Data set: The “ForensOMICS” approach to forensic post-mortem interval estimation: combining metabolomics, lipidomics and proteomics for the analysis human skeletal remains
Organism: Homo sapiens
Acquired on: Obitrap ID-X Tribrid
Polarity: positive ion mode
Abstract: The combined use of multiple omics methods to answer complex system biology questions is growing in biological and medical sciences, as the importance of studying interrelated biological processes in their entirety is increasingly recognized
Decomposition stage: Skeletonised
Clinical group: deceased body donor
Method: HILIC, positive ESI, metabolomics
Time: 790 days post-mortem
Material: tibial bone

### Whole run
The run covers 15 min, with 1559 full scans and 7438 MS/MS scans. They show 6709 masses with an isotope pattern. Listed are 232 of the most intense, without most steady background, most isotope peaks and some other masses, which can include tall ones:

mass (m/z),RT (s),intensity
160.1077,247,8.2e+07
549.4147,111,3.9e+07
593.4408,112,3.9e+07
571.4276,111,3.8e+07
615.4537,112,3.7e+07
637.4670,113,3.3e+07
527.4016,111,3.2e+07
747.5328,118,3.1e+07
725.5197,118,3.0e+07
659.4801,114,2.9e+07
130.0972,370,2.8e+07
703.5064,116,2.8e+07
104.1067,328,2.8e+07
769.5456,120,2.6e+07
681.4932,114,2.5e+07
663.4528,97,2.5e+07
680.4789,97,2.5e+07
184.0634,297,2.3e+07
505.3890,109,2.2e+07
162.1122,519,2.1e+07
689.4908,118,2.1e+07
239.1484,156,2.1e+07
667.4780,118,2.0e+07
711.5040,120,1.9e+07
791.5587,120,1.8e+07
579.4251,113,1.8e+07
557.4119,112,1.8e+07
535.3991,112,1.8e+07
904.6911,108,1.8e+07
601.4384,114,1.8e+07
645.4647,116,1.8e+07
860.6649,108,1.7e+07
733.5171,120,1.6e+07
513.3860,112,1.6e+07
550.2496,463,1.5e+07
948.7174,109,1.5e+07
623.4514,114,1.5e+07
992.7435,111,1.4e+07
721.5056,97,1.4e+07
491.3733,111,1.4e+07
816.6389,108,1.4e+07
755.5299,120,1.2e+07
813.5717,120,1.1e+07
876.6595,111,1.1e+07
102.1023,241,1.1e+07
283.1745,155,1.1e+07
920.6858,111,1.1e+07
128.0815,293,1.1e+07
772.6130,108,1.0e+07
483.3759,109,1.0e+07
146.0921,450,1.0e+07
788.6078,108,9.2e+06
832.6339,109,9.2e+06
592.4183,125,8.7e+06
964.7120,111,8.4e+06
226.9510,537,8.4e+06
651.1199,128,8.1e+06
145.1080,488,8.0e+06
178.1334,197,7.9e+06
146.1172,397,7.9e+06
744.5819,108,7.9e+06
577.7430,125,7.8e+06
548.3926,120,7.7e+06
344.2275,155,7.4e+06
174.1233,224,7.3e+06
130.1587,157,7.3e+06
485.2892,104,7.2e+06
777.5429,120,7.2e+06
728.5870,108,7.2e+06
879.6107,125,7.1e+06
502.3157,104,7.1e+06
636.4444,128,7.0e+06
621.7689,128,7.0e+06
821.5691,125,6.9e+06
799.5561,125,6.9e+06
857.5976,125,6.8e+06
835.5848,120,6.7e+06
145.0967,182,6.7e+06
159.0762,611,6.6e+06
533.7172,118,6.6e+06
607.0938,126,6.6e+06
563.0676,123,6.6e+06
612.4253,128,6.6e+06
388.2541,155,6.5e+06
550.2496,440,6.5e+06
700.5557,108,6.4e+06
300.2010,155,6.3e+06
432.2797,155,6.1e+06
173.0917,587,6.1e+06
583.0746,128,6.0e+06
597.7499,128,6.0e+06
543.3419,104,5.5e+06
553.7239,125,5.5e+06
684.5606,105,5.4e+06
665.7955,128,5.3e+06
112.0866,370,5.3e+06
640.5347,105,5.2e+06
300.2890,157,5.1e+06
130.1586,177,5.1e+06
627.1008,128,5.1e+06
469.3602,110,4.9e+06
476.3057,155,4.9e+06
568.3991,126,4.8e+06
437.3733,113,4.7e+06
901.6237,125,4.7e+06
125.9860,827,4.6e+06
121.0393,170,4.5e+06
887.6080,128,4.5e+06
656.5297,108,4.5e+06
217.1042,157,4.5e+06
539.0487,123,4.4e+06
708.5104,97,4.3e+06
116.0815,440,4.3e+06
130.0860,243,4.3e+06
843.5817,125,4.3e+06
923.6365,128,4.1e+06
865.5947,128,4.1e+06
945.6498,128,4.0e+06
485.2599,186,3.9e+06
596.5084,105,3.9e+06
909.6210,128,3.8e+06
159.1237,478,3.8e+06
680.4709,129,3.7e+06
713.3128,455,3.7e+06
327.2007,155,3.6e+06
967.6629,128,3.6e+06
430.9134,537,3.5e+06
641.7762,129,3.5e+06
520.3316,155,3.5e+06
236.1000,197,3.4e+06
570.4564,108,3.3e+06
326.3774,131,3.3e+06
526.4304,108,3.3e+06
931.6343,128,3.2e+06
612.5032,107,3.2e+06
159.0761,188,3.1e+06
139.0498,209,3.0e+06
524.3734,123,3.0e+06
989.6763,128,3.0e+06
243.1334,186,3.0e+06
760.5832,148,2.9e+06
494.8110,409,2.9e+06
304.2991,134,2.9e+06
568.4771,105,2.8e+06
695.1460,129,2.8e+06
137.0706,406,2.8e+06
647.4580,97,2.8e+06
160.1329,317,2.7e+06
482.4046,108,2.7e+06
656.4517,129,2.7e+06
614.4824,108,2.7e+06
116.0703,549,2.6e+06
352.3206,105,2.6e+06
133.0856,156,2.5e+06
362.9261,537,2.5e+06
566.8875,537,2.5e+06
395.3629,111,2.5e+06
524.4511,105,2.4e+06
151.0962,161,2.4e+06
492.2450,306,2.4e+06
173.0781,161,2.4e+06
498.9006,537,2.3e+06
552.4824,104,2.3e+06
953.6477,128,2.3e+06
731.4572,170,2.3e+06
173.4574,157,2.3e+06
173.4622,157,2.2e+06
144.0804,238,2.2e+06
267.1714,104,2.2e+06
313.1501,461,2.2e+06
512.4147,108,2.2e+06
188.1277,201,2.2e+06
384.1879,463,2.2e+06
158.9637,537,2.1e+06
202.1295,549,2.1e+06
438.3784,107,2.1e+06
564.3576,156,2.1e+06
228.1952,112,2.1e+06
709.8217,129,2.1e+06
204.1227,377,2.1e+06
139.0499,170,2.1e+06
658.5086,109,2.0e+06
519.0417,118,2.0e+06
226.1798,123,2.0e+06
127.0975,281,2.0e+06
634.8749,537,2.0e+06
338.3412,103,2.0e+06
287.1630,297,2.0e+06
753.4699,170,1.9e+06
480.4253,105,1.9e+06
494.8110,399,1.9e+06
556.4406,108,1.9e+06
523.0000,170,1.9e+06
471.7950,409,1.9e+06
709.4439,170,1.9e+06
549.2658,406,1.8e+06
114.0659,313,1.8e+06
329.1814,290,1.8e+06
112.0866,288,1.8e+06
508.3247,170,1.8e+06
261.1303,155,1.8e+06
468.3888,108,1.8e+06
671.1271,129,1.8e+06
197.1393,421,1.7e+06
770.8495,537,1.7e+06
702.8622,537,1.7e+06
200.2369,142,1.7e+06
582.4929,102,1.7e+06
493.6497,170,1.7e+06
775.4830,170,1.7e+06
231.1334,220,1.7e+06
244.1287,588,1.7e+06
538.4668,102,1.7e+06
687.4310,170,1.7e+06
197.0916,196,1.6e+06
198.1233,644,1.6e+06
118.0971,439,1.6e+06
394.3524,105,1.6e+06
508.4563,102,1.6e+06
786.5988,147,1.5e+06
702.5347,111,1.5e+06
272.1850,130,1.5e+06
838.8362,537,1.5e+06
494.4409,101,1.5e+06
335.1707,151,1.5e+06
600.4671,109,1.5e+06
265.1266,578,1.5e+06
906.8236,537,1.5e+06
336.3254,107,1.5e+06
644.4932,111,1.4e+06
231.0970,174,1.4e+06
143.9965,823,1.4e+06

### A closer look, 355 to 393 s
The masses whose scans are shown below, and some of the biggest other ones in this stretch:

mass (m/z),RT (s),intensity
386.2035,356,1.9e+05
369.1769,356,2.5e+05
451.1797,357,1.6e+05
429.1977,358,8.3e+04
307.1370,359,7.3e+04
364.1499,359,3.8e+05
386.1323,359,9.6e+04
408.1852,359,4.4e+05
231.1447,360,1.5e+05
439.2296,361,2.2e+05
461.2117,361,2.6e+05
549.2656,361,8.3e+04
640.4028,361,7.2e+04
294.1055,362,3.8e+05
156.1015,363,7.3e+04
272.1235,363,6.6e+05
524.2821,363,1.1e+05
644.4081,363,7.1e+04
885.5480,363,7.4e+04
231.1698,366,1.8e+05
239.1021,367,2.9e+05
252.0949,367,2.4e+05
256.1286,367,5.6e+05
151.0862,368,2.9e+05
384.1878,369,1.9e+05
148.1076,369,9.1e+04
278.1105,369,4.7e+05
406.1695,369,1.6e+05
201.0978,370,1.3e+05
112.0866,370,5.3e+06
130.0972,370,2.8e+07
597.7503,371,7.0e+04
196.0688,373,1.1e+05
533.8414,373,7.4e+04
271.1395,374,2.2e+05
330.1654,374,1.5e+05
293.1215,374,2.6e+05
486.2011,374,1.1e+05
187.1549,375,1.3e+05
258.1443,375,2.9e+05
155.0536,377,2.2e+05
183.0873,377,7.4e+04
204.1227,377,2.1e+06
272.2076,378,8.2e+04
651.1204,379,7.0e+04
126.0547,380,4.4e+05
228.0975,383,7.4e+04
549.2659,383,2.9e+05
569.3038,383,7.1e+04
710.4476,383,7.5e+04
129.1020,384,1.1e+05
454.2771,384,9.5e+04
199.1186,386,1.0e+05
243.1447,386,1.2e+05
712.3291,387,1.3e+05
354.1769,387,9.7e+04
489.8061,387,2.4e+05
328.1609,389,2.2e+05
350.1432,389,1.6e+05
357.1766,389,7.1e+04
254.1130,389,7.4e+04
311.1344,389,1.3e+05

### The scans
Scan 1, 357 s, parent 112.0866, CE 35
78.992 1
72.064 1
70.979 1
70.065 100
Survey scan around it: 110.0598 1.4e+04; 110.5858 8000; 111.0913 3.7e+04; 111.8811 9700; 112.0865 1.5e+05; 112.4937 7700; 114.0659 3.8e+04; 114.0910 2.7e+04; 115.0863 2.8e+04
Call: Composition C5H10N3+; not identified further. Confidence 1.00.
Assigned peaks: 70.065 C4H8N+ (loss of CH2N2)

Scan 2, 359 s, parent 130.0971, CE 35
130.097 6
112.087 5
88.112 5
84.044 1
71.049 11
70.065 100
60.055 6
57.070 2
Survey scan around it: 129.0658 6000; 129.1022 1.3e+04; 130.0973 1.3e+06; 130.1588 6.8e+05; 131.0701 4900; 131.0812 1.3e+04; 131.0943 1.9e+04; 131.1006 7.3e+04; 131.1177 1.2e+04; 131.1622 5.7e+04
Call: Likely formula C5H11N3O ([M+H]+, ion C5H12N3O+). Confidence 0.88.
Assigned peaks: 70.065 C4H8N+ (loss of CH4N2O) | 71.049 C4H7O+ (loss of CH5N3) | 112.087 C5H10N3+ (loss of H2O) | 130.097 C5H12N3O+ (precursor)
Chance of each structure for C5H11N3O [M+H]+: 4-guanidinobutanal, N=C(N)NCCCC=O (30%) | 2-hydroxypyrrolidine-1-carboximidamide, N=C(N)N1CCCC1O (15%) | something else (55%)

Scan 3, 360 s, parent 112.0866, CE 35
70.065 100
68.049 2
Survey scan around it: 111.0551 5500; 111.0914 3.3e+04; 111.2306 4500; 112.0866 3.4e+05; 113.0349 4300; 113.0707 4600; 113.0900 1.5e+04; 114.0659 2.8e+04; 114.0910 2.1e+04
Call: Comes out with scan 2, and the two masses fit one molecule, C5H11N3O, as [M+H]+ there and [M+H-H2O]+ here. That would make the ion C5H10N3+.
Assigned peaks: 70.065 C4H8N+ (loss of CH2N2)
Chance of each structure for C5H9N3 [M+H]+: 2,5-dihydropyrrole-1-carboximidamide, N=C(N)N1CC=CC1 (30%) | pyrrolidin-2-ylcyanamide, N#CNC1CCCN1 (17%) | something else (53%)

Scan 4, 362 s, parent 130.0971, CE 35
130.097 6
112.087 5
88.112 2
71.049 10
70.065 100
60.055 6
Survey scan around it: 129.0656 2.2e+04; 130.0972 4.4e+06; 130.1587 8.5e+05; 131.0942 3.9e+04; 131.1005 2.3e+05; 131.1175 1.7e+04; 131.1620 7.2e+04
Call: Likely formula C5H11N3O ([M+H]+, ion C5H12N3O+). Confidence 0.88.
Assigned peaks: 70.065 C4H8N+ (loss of CH4N2O) | 71.049 C4H7O+ (loss of CH5N3) | 112.087 C5H10N3+ (loss of H2O) | 130.097 C5H12N3O+ (precursor)
Chance of each structure for C5H11N3O [M+H]+: 4-guanidinobutanal, N=C(N)NCCCC=O (30%) | 2-hydroxypyrrolidine-1-carboximidamide, N=C(N)N1CCCC1O (15%) | something else (55%)

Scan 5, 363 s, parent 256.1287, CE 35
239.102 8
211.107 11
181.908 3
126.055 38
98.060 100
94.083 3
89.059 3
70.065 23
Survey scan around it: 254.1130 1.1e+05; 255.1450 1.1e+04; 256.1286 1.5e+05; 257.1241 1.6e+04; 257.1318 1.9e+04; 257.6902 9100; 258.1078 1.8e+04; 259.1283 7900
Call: Likely formula C11H17N3O4 ([M+H]+, ion C11H18N3O4+). Confidence 0.99. Class: Carboxylic acids and derivatives.
Assigned peaks: 70.065 C4H8N+ | 98.060 C5H8NO+ | 126.055 C6H8NO2+ | 211.107 C10H15N2O3+ (loss of CH3NO) | 239.102 C11H15N2O4+ (loss of NH3)
Chance of each structure for C11H17N3O4 [M+H]+: NC(=O)C1COCCN1C(=O)CN1CCCC1=O (in silico) (5%) | NC(=O)C1CC(O)CN1C(=O)C1CCCN1C=O (in silico) (5%) | something else (90%)

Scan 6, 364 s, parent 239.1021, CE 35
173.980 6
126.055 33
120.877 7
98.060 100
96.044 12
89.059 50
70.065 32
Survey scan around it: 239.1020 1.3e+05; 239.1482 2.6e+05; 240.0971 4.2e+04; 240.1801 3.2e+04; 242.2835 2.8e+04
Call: Comes out with scan 5, and the two masses fit one molecule, C11H17N3O4, as [M+H]+ there and [M+H-NH3]+ here. That would make the ion C11H15N2O4+.
Assigned peaks: 70.065 C4H8N+ | 89.059 C4H9O2+ | 96.044 C5H6NO+ | 98.060 C5H8NO+ | 126.055 C6H8NO2+
Chance of each structure for C11H14N2O4 [M+H]+: 2-[[2-(2-oxopyrrolidin-1-yl)acetyl]amino]pent-4-ynoic acid, C#CCC(NC(=O)CN1CCCC1=O)C(=O)O (37%) | C#CCN(CC(=O)O)C(=O)CN1CCCC1=O (13%) | Dietziamide C, CC1NC(=O)C(CC2=C(O)C(C)NC2=O)=C1O (3%) | something else (47%)

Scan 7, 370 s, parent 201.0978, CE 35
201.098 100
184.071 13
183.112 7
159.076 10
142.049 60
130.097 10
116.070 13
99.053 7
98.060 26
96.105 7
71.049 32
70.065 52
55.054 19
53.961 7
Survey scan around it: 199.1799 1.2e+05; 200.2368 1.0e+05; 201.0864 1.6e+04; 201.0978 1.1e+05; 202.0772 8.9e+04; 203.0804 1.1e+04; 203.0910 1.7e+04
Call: Composition C7H13N4O3+; not identified further. Confidence 0.99.
Assigned peaks: 55.054 C4H7+ | 70.065 C4H8N+ | 71.049 C4H7O+ | 98.060 C5H8NO+ | 116.070 C5H10NO2+ (loss of C2H3N3O) | 130.097 C5H12N3O+ (loss of C2HNO2) | 142.049 C6H8NO3+ (loss of CH5N3) | 159.076 C6H11N2O3+ (loss of CH2N2) | 184.071 C7H10N3O3+ (loss of NH3) | 201.098 C7H13N4O3+ (precursor)

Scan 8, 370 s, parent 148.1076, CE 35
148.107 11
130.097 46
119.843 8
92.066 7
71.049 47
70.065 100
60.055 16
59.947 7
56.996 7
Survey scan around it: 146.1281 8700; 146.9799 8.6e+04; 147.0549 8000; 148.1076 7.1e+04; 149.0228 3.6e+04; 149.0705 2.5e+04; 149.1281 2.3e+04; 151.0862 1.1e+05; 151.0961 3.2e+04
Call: Likely 2-(4,4-dihydroxybutyl)guanidine, NC(N)=NCCCC(O)O (C5H13N3O2, [M+H]+). Confidence 0.70.
Assigned peaks: 56.996 C2HO2+ | 70.065 C4H8N+ (loss of CH6N2O2) | 71.049 C4H7O+ (loss of CH7N3O) | 130.097 C5H12N3O+ (loss of H2O) | 148.107 C5H14N3O2+ (precursor)
Chance of each structure for C5H13N3O2 [M+H]+: 2-(4,4-dihydroxybutyl)guanidine, NC(N)=NCCCC(O)O (70%) | something else (30%)

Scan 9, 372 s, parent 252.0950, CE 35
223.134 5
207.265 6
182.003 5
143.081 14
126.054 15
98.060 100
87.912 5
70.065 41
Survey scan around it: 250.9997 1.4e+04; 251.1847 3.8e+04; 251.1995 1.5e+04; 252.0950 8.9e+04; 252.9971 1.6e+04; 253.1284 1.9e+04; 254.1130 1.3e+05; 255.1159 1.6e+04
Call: Composition C9H15N3NaO4+; not identified further. Another ion of the same compound would help confirm this. Confidence 0.94.
Assigned peaks: 70.065 C4H8N+ | 98.060 C5H8NO+ | 126.054 C6H8NO2+ | 143.081 C6H11N2O2+

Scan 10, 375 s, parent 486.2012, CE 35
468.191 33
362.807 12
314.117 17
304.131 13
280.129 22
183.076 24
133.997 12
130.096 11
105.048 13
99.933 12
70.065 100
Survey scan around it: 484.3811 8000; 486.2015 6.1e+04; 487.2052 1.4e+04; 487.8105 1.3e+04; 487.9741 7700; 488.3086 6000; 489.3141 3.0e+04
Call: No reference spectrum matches. Ranked ion formulas (unconfirmed): C28H28N3O5+, score 0.74. The first would be C28H27N3O5 as [M+H]+. If C28H28N3O5+: fragments: 468.191 C28H26N3O4+, 314.117 C21H16NO2+, 304.131 C20H18NO2+, 280.129 C13H18N3O4+, 183.076 C8H11N2O3+, 130.096 C5H12N3O+, 70.065 C4H8N+. Mass differences fit H2O to 468.191.

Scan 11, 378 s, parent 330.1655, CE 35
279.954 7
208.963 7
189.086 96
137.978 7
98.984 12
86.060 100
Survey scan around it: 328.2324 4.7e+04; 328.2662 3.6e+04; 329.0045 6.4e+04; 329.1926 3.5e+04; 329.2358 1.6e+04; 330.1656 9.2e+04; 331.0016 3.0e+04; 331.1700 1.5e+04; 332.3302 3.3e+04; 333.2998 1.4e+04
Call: Likely formula C14H23N3O6 ([M+H]+, ion C14H24N3O6+). Confidence 0.97.
Assigned peaks: 86.060 C4H8NO+ | 189.086 C7H13N2O4+

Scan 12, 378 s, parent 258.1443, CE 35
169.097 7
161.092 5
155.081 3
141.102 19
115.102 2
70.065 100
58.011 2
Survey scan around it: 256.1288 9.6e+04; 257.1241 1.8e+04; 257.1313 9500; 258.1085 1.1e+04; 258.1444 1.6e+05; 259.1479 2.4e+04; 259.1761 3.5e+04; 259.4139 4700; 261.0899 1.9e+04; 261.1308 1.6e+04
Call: Likely formula C11H19N3O4 ([M+H]+, ion C11H20N3O4+). Confidence 1.00.
Assigned peaks: 70.065 C4H8N+ | 141.102 C7H13N2O+ | 161.092 C6H13N2O3+ (loss of C5H7NO) | 169.097 C8H13N2O2+ (loss of C3H7NO2)
Chance of each structure for C11H19N3O4 [M+H]+: Pro-Ala-Ala, CC(NC(=O)C(C)NC(=O)C1CCCN1)C(=O)O (46%) | something else (54%)

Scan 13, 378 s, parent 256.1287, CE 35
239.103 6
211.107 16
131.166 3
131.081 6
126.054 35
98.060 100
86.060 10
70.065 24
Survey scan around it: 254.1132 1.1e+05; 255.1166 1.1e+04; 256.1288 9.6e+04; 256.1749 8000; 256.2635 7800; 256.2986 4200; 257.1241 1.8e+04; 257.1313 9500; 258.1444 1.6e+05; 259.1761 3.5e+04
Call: Likely formula C11H17N3O4 ([M+H]+, ion C11H18N3O4+). Confidence 0.99.
Assigned peaks: 70.065 C4H8N+ | 86.060 C4H8NO+ | 98.060 C5H8NO+ | 126.054 C6H8NO2+ | 131.081 C5H11N2O2+ | 211.107 C10H15N2O3+ (loss of CH3NO) | 239.103 C11H15N2O4+ (loss of NH3)
Chance of each structure for C11H17N3O4 [M+H]+: NC(=O)C1COCCN1C(=O)CN1CCCC1=O (in silico) (5%) | NC(=O)C1CC(O)CN1C(=O)C1CCCN1C=O (in silico) (5%) | something else (90%)

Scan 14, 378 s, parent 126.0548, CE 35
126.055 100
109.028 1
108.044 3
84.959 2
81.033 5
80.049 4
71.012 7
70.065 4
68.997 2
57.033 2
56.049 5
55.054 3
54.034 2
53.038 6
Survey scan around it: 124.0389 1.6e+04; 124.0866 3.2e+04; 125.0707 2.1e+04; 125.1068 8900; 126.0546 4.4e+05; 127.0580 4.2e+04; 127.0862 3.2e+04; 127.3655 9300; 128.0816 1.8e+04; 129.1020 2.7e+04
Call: Composition C6H8NO2+; not identified further. Possibly formed in the source. Confidence 1.00.
Assigned peaks: 53.038 C4H5+ (loss of C2H3NO2) | 54.034 C3H4N+ (loss of C3H4O2) | 55.054 C4H7+ (loss of C2HNO2) | 56.049 C3H6N+ (loss of C3H2O2) | 57.033 C3H5O+ (loss of C3H3NO) | 68.997 C3HO2+ (loss of C3H7N) | 70.065 C4H8N+ (loss of C2O2) | 71.012 C3H3O2+ (loss of C3H5N) | 80.049 C5H6N+ (loss of CH2O2) | 81.033 C5H5O+ (loss of CH3NO) | 108.044 C6H6NO+ (loss of H2O) | 109.028 C6H5O2+ (loss of NH3) | 126.055 C6H8NO2+ (precursor)

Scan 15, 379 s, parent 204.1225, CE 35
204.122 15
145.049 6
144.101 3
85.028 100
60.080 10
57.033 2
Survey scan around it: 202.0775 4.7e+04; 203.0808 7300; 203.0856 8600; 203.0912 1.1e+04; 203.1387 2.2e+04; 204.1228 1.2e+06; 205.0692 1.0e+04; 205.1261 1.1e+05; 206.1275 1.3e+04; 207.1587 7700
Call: [M+H]+ of Acetylcarnitine (C9H17NO4); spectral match. CC(=O)OC(CC(=O)[O-])C[N+](C)(C)C.
Assigned peaks: 57.033 C3H5O+ | 60.080 C3H10N+ protonated trimethylamine | 85.028 C4H5O2+ acylcarnitine marker | 144.101 C7H14NO2+ (loss of C2H4O2) | 145.049 C6H9O4+ (loss of C3H9N) | 204.122 C9H18NO4+ (precursor)

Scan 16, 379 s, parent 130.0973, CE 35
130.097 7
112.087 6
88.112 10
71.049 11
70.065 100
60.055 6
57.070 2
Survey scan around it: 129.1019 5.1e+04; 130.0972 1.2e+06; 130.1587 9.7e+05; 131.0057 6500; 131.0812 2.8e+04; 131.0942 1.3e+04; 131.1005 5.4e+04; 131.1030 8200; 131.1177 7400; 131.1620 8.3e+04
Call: Elutes with scan 8, and together they fit one molecule, C5H13N3O2, as [M+H]+ there and [M+H-H2O]+ here. The ion is then C5H12N3O+.
Assigned peaks: 70.065 C4H8N+ (loss of CH4N2O) | 71.049 C4H7O+ (loss of CH5N3) | 112.087 C5H10N3+ (loss of H2O) | 130.097 C5H12N3O+ (precursor)
Chance of each structure for C5H11N3O [M+H]+: 4-guanidinobutanal, N=C(N)NCCCC=O (30%) | 2-hydroxypyrrolidine-1-carboximidamide, N=C(N)N1CCCC1O (15%) | something else (55%)

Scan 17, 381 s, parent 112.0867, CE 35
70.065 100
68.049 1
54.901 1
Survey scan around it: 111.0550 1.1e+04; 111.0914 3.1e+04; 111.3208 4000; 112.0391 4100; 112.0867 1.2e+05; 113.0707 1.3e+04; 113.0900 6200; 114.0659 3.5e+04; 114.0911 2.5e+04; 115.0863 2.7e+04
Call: This mass peaks at the same time as that of scan 2, and together they fit one molecule, C5H11N3O, as [M+H]+ there and [M+H-H2O]+ here. The ion is then C5H10N3+.
Assigned peaks: 70.065 C4H8N+ (loss of CH2N2)

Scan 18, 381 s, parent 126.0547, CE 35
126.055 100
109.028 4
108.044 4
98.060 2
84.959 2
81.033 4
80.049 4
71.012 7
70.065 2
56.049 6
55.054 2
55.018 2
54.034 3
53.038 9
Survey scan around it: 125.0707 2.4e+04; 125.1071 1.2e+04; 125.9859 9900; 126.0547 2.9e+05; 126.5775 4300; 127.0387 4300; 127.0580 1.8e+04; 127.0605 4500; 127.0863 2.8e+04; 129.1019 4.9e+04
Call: Composition C6H8NO2+; not identified further. Possibly formed in the source. Confidence 1.00.
Assigned peaks: 53.038 C4H5+ (loss of C2H3NO2) | 54.034 C3H4N+ (loss of C3H4O2) | 55.018 C3H3O+ (loss of C3H5NO) | 55.054 C4H7+ (loss of C2HNO2) | 56.049 C3H6N+ (loss of C3H2O2) | 70.065 C4H8N+ (loss of C2O2) | 71.012 C3H3O2+ (loss of C3H5N) | 80.049 C5H6N+ (loss of CH2O2) | 81.033 C5H5O+ (loss of CH3NO) | 98.060 C5H8NO+ (loss of CO) | 108.044 C6H6NO+ (loss of H2O) | 109.028 C6H5O2+ (loss of NH3) | 126.055 C6H8NO2+ (precursor)

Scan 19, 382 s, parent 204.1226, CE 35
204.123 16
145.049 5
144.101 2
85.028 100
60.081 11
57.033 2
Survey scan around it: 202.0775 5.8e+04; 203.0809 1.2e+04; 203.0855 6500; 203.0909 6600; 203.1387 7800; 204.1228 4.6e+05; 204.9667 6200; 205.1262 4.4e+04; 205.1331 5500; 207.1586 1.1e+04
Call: [M+H]+, C9H17NO4, O(C(C)=O)C(CC(=O)[O-])C[N+](C)(C)C, Acetylcarnitine [level 2] Regioisomers cannot be ruled out by MS2.
Assigned peaks: 57.033 C3H5O+ | 60.081 C3H10N+ protonated trimethylamine | 85.028 C4H5O2+ acylcarnitine marker | 144.101 C7H14NO2+ (loss of C2H4O2) | 145.049 C6H9O4+ (loss of C3H9N) | 204.123 C9H18NO4+ (precursor)

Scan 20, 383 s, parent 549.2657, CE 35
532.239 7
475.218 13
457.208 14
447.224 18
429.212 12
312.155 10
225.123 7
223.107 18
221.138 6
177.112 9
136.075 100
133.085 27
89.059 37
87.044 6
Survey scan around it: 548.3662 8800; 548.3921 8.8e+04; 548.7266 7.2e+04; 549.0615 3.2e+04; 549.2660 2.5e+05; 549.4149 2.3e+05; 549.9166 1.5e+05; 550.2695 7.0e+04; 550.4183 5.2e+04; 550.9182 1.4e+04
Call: Likely formula C25H36N6O8 ([M+H]+, ion C25H37N6O8+). Confidence 0.89. The spectrum may be mixed.
Assigned peaks: 87.044 C4H7O2+ | 89.059 C4H9O2+ | 133.085 C6H13O3+ | 136.075 C8H10NO+ | 177.112 C8H17O4+ | 221.138 C10H21O5+ | 223.107 C11H15N2O3+ | 225.123 C11H17N2O3+ | 312.155 C14H22N3O5+ | 429.212 C22H29N4O5+ | 457.208 C23H29N4O6+ (loss of C2H8N2O2) | 475.218 C23H31N4O7+ (loss of C2H6N2O) | 532.239 C25H34N5O8+ (loss of NH3)

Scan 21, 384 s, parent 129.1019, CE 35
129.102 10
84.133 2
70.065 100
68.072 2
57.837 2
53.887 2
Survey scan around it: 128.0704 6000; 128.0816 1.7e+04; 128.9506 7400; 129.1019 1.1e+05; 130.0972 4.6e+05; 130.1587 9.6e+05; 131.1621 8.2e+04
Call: Likely formula C6H12N2O ([M+H]+, ion C6H13N2O+). A better scan would help confirm this. Confidence 0.74.
Assigned peaks: 70.065 C4H8N+ (loss of C2H5NO) | 129.102 C6H13N2O+ (precursor)
Chance of each structure for C6H12N2O [M+H]+: N-methylpyrrolidine-2-carboxamide, CNC(=O)C1CCCN1 (14%) | N-pyrrolidin-3-ylacetamide, CC(=O)NC1CCNC1 (5%) | something else (81%)

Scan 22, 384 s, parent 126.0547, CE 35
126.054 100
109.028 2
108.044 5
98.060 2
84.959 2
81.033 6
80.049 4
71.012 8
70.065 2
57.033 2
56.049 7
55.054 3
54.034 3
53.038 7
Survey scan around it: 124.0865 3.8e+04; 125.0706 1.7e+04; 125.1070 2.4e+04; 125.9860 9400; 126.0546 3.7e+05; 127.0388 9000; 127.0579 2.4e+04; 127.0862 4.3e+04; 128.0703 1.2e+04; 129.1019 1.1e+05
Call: Likely formula C6H7NO2 ([M+H]+, ion C6H8NO2+). Confidence 0.99.
Assigned peaks: 53.038 C4H5+ (loss of C2H3NO2) | 54.034 C3H4N+ (loss of C3H4O2) | 55.054 C4H7+ (loss of C2HNO2) | 56.049 C3H6N+ (loss of C3H2O2) | 57.033 C3H5O+ (loss of C3H3NO) | 70.065 C4H8N+ (loss of C2O2) | 71.012 C3H3O2+ (loss of C3H5N) | 80.049 C5H6N+ (loss of CH2O2) | 81.033 C5H5O+ (loss of CH3NO) | 98.060 C5H8NO+ (loss of CO) | 108.044 C6H6NO+ (loss of H2O) | 109.028 C6H5O2+ (loss of NH3) | 126.054 C6H8NO2+ (precursor)
Chance of each structure for C6H7NO2 [M+H]+: 2-methyl-4H-1,4-oxazepin-5-one, CC1=CNC(=O)C=CO1 (6%) | Cc1occc(=O)c1N (in silico) (4%) | Cc1c(N)occc1=O (in silico) (3%) | something else (87%)

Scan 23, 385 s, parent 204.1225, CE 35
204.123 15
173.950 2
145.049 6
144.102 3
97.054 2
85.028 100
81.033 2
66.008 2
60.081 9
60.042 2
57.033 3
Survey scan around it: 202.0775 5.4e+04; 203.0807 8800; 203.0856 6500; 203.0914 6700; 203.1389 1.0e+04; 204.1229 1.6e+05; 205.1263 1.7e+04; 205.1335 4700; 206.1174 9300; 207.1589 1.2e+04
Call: Acetylcarnitine, C9H17NO4, [M+H]+, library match (level 2). SMILES CC(=O)OC(CC(=O)[O-])C[N+](C)(C)C Shorthand CAR 2:0. No standard was run, so an isomer is possible.
Assigned peaks: 57.033 C3H5O+ | 60.081 C3H10N+ protonated trimethylamine | 85.028 C4H5O2+ acylcarnitine marker | 144.102 C7H14NO2+ (loss of C2H4O2) | 145.049 C6H9O4+ (loss of C3H9N) | 204.123 C9H18NO4+ (precursor)

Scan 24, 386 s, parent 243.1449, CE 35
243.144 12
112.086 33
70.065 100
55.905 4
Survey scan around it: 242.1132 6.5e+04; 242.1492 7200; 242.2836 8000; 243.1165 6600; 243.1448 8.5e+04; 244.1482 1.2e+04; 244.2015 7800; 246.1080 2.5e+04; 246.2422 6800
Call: Tentative composition C10H19N4O3+. Confidence 0.51.
Assigned peaks: 70.065 C4H8N+ | 112.086 C5H10N3+ | 243.144 C10H19N4O3+ (precursor)

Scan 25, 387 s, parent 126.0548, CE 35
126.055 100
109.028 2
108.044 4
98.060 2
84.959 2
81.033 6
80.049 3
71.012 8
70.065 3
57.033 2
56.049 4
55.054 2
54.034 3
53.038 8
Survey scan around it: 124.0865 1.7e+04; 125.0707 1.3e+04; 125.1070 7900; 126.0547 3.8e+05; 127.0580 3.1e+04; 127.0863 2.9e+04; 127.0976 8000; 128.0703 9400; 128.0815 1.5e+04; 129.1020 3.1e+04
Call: Likely formula C6H7NO2 ([M+H]+, ion C6H8NO2+). Confidence 0.99.
Assigned peaks: 53.038 C4H5+ (loss of C2H3NO2) | 54.034 C3H4N+ (loss of C3H4O2) | 55.054 C4H7+ (loss of C2HNO2) | 56.049 C3H6N+ (loss of C3H2O2) | 57.033 C3H5O+ (loss of C3H3NO) | 70.065 C4H8N+ (loss of C2O2) | 71.012 C3H3O2+ (loss of C3H5N) | 80.049 C5H6N+ (loss of CH2O2) | 81.033 C5H5O+ (loss of CH3NO) | 98.060 C5H8NO+ (loss of CO) | 108.044 C6H6NO+ (loss of H2O) | 109.028 C6H5O2+ (loss of NH3) | 126.055 C6H8NO2+ (precursor)
Chance of each structure for C6H7NO2 [M+H]+: 2-methyl-4H-1,4-oxazepin-5-one, CC1=CNC(=O)C=CO1 (6%) | Cc1occc(=O)c1N (in silico) (4%) | Cc1c(N)occc1=O (in silico) (3%) | something else (87%)

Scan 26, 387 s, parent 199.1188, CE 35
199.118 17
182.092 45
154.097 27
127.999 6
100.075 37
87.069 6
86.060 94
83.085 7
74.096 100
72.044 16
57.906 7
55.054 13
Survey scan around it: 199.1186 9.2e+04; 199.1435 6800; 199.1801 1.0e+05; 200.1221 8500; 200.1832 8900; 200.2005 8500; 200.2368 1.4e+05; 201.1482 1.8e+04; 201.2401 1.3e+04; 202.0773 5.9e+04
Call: Composition C8H15N4O2+; not identified further. Confidence 0.95.
Assigned peaks: 55.054 C4H7+ | 72.044 C3H6NO+ | 74.096 C4H12N+ | 83.085 C6H11+ | 86.060 C4H8NO+ | 100.075 C5H10NO+ (loss of C3H5N3O) | 154.097 C7H12N3O+ (loss of CH3NO) | 182.092 C8H12N3O2+ (loss of NH3) | 199.118 C8H15N4O2+ (precursor)

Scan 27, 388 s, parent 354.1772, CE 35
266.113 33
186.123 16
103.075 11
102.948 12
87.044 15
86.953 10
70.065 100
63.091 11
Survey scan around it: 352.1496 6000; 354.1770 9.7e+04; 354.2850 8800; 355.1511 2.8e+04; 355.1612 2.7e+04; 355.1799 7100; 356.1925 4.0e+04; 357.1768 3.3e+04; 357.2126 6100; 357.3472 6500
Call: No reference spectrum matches. Formula: undetermined.

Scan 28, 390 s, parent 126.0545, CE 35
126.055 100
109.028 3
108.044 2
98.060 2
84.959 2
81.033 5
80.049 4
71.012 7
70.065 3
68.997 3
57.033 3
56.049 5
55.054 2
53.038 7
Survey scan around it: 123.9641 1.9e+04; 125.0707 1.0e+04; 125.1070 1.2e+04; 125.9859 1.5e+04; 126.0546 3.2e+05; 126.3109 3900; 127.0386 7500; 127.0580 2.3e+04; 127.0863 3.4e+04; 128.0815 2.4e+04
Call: Composition C6H8NO2+; not identified further. Confidence 1.00.
Assigned peaks: 53.038 C4H5+ (loss of C2H3NO2) | 55.054 C4H7+ (loss of C2HNO2) | 56.049 C3H6N+ (loss of C3H2O2) | 57.033 C3H5O+ (loss of C3H3NO) | 68.997 C3HO2+ (loss of C3H7N) | 70.065 C4H8N+ (loss of C2O2) | 71.012 C3H3O2+ (loss of C3H5N) | 80.049 C5H6N+ (loss of CH2O2) | 81.033 C5H5O+ (loss of CH3NO) | 98.060 C5H8NO+ (loss of CO) | 108.044 C6H6NO+ (loss of H2O) | 109.028 C6H5O2+ (loss of NH3) | 126.055 C6H8NO2+ (precursor)

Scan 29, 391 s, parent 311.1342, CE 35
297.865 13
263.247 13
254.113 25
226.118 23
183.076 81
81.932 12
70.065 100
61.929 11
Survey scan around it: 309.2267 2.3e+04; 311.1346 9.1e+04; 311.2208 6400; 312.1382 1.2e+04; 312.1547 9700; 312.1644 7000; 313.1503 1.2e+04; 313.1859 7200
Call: Composition C13H19N4O5+; not identified further. Confidence 0.98.
Assigned peaks: 70.065 C4H8N+ | 183.076 C8H11N2O3+ | 226.118 C10H16N3O3+ (loss of C3H3NO2) | 254.113 C11H16N3O4+ (loss of C2H3NO)

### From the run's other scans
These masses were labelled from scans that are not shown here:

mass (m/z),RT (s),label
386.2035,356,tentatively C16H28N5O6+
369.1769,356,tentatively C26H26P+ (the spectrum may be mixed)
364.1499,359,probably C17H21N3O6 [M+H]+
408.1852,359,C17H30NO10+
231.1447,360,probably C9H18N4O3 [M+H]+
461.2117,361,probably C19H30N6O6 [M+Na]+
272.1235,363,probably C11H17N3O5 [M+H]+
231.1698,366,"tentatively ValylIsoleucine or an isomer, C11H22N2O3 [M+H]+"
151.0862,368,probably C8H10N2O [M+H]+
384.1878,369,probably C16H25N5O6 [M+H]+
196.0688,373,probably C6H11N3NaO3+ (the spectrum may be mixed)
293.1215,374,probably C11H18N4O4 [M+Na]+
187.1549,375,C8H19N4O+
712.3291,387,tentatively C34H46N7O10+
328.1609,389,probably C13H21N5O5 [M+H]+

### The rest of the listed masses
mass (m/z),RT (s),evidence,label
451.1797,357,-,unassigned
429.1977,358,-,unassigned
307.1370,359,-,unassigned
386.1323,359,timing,probably [M+Na]+ of the molecule that gives 364.1499 (C17H21N3O6)
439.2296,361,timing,probably [M+H]+ of the molecule that gives 461.2117 (C19H30N6O6)
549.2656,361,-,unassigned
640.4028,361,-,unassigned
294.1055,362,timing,probably [M+Na]+ of the molecule that gives 272.1235 (C11H17N3O5)
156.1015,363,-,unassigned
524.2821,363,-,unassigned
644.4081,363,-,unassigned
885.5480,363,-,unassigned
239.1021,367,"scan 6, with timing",probably [M+H-NH3]+ of the molecule that gives 256.1286 (C11H17N3O4)
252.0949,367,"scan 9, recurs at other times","probably C9H15N3NaO4+ (perhaps background, or a peak's tail)"
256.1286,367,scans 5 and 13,probably C11H17N3O4 [M+H]+
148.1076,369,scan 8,"likely 2-(4,4-dihydroxybutyl)guanidine, C5H13N3O2 [M+H]+"
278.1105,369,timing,probably [M+Na]+ of the molecule that gives 256.1286 (C11H17N3O4)
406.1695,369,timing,probably [M+Na]+ of the molecule that gives 384.1878 (C16H25N5O6)
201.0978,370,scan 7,C7H13N4O3+
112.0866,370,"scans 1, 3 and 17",probably C5H9N3 [M+H]+
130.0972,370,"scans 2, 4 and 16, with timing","probably [M+H-H2O]+ of the molecule that gives 148.1076 (likely 2-(4,4-dihydroxybutyl)guanidine)"
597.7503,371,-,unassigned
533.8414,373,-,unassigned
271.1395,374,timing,probably [M+H]+ of the molecule that gives 293.1215 (C11H18N4O4)
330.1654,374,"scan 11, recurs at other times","probably C14H23N3O6 [M+H]+ (perhaps background, or a peak's tail)"
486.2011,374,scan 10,unassigned
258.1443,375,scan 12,probably C11H19N3O4 [M+H]+
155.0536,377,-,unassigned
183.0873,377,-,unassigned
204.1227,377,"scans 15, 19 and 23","putatively Acetylcarnitine, C9H17NO4 [M+H]+"
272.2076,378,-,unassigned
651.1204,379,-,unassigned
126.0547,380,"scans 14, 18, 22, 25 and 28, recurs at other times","probably C6H7NO2 [M+H]+ (perhaps background, or a peak's tail)"
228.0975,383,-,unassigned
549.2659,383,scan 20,probably C25H36N6O8 [M+H]+ (the spectrum may be mixed)
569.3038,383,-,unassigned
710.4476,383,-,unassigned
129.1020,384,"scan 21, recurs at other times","probably C6H12N2O [M+H]+ (perhaps background, or a peak's tail)"
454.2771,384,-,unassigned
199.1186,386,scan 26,C8H15N4O2+
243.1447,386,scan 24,tentatively C10H19N4O3+
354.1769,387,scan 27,unassigned
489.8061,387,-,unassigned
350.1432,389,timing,probably [M+Na]+ of the molecule that gives 328.1609 (C13H21N5O5)
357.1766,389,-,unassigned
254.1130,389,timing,probably an in-source fragment of the molecule that gives 311.1344 (C13H19N4O5+)
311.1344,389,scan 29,C13H19N4O5+

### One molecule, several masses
- At 359 s, 2 masses probably come from one molecule, C17H21N3O6: 364.1499 [M+H]+ and 386.1323 [M+Na]+.
- At 361 s, 2 masses probably come from one molecule, C19H30N6O6: 461.2117 [M+Na]+ and 439.2296 [M+H]+.
- At 363 s, 2 masses probably come from one molecule, C11H17N3O5: 272.1235 [M+H]+ and 294.1055 [M+Na]+.
- At 367 s, 3 masses probably come from one molecule, C11H17N3O4: 256.1286 [M+H]+, 278.1105 [M+Na]+ and 239.1021 [M+H-NH3]+.
- At 369 s, 2 masses probably come from one molecule, C16H25N5O6: 384.1878 [M+H]+ and 406.1695 [M+Na]+.
- At 369 s, 2 masses probably come from one molecule, likely 2-(4,4-dihydroxybutyl)guanidine (C5H13N3O2): 148.1076 [M+H]+ and 130.0972 [M+H-H2O]+.
- At 374 s, 2 masses probably come from one molecule, C11H18N4O4: 293.1215 [M+Na]+ and 271.1395 [M+H]+.
- At 389 s, 2 masses probably come from one molecule, C13H21N5O5: 328.1609 [M+H]+ and 350.1432 [M+Na]+.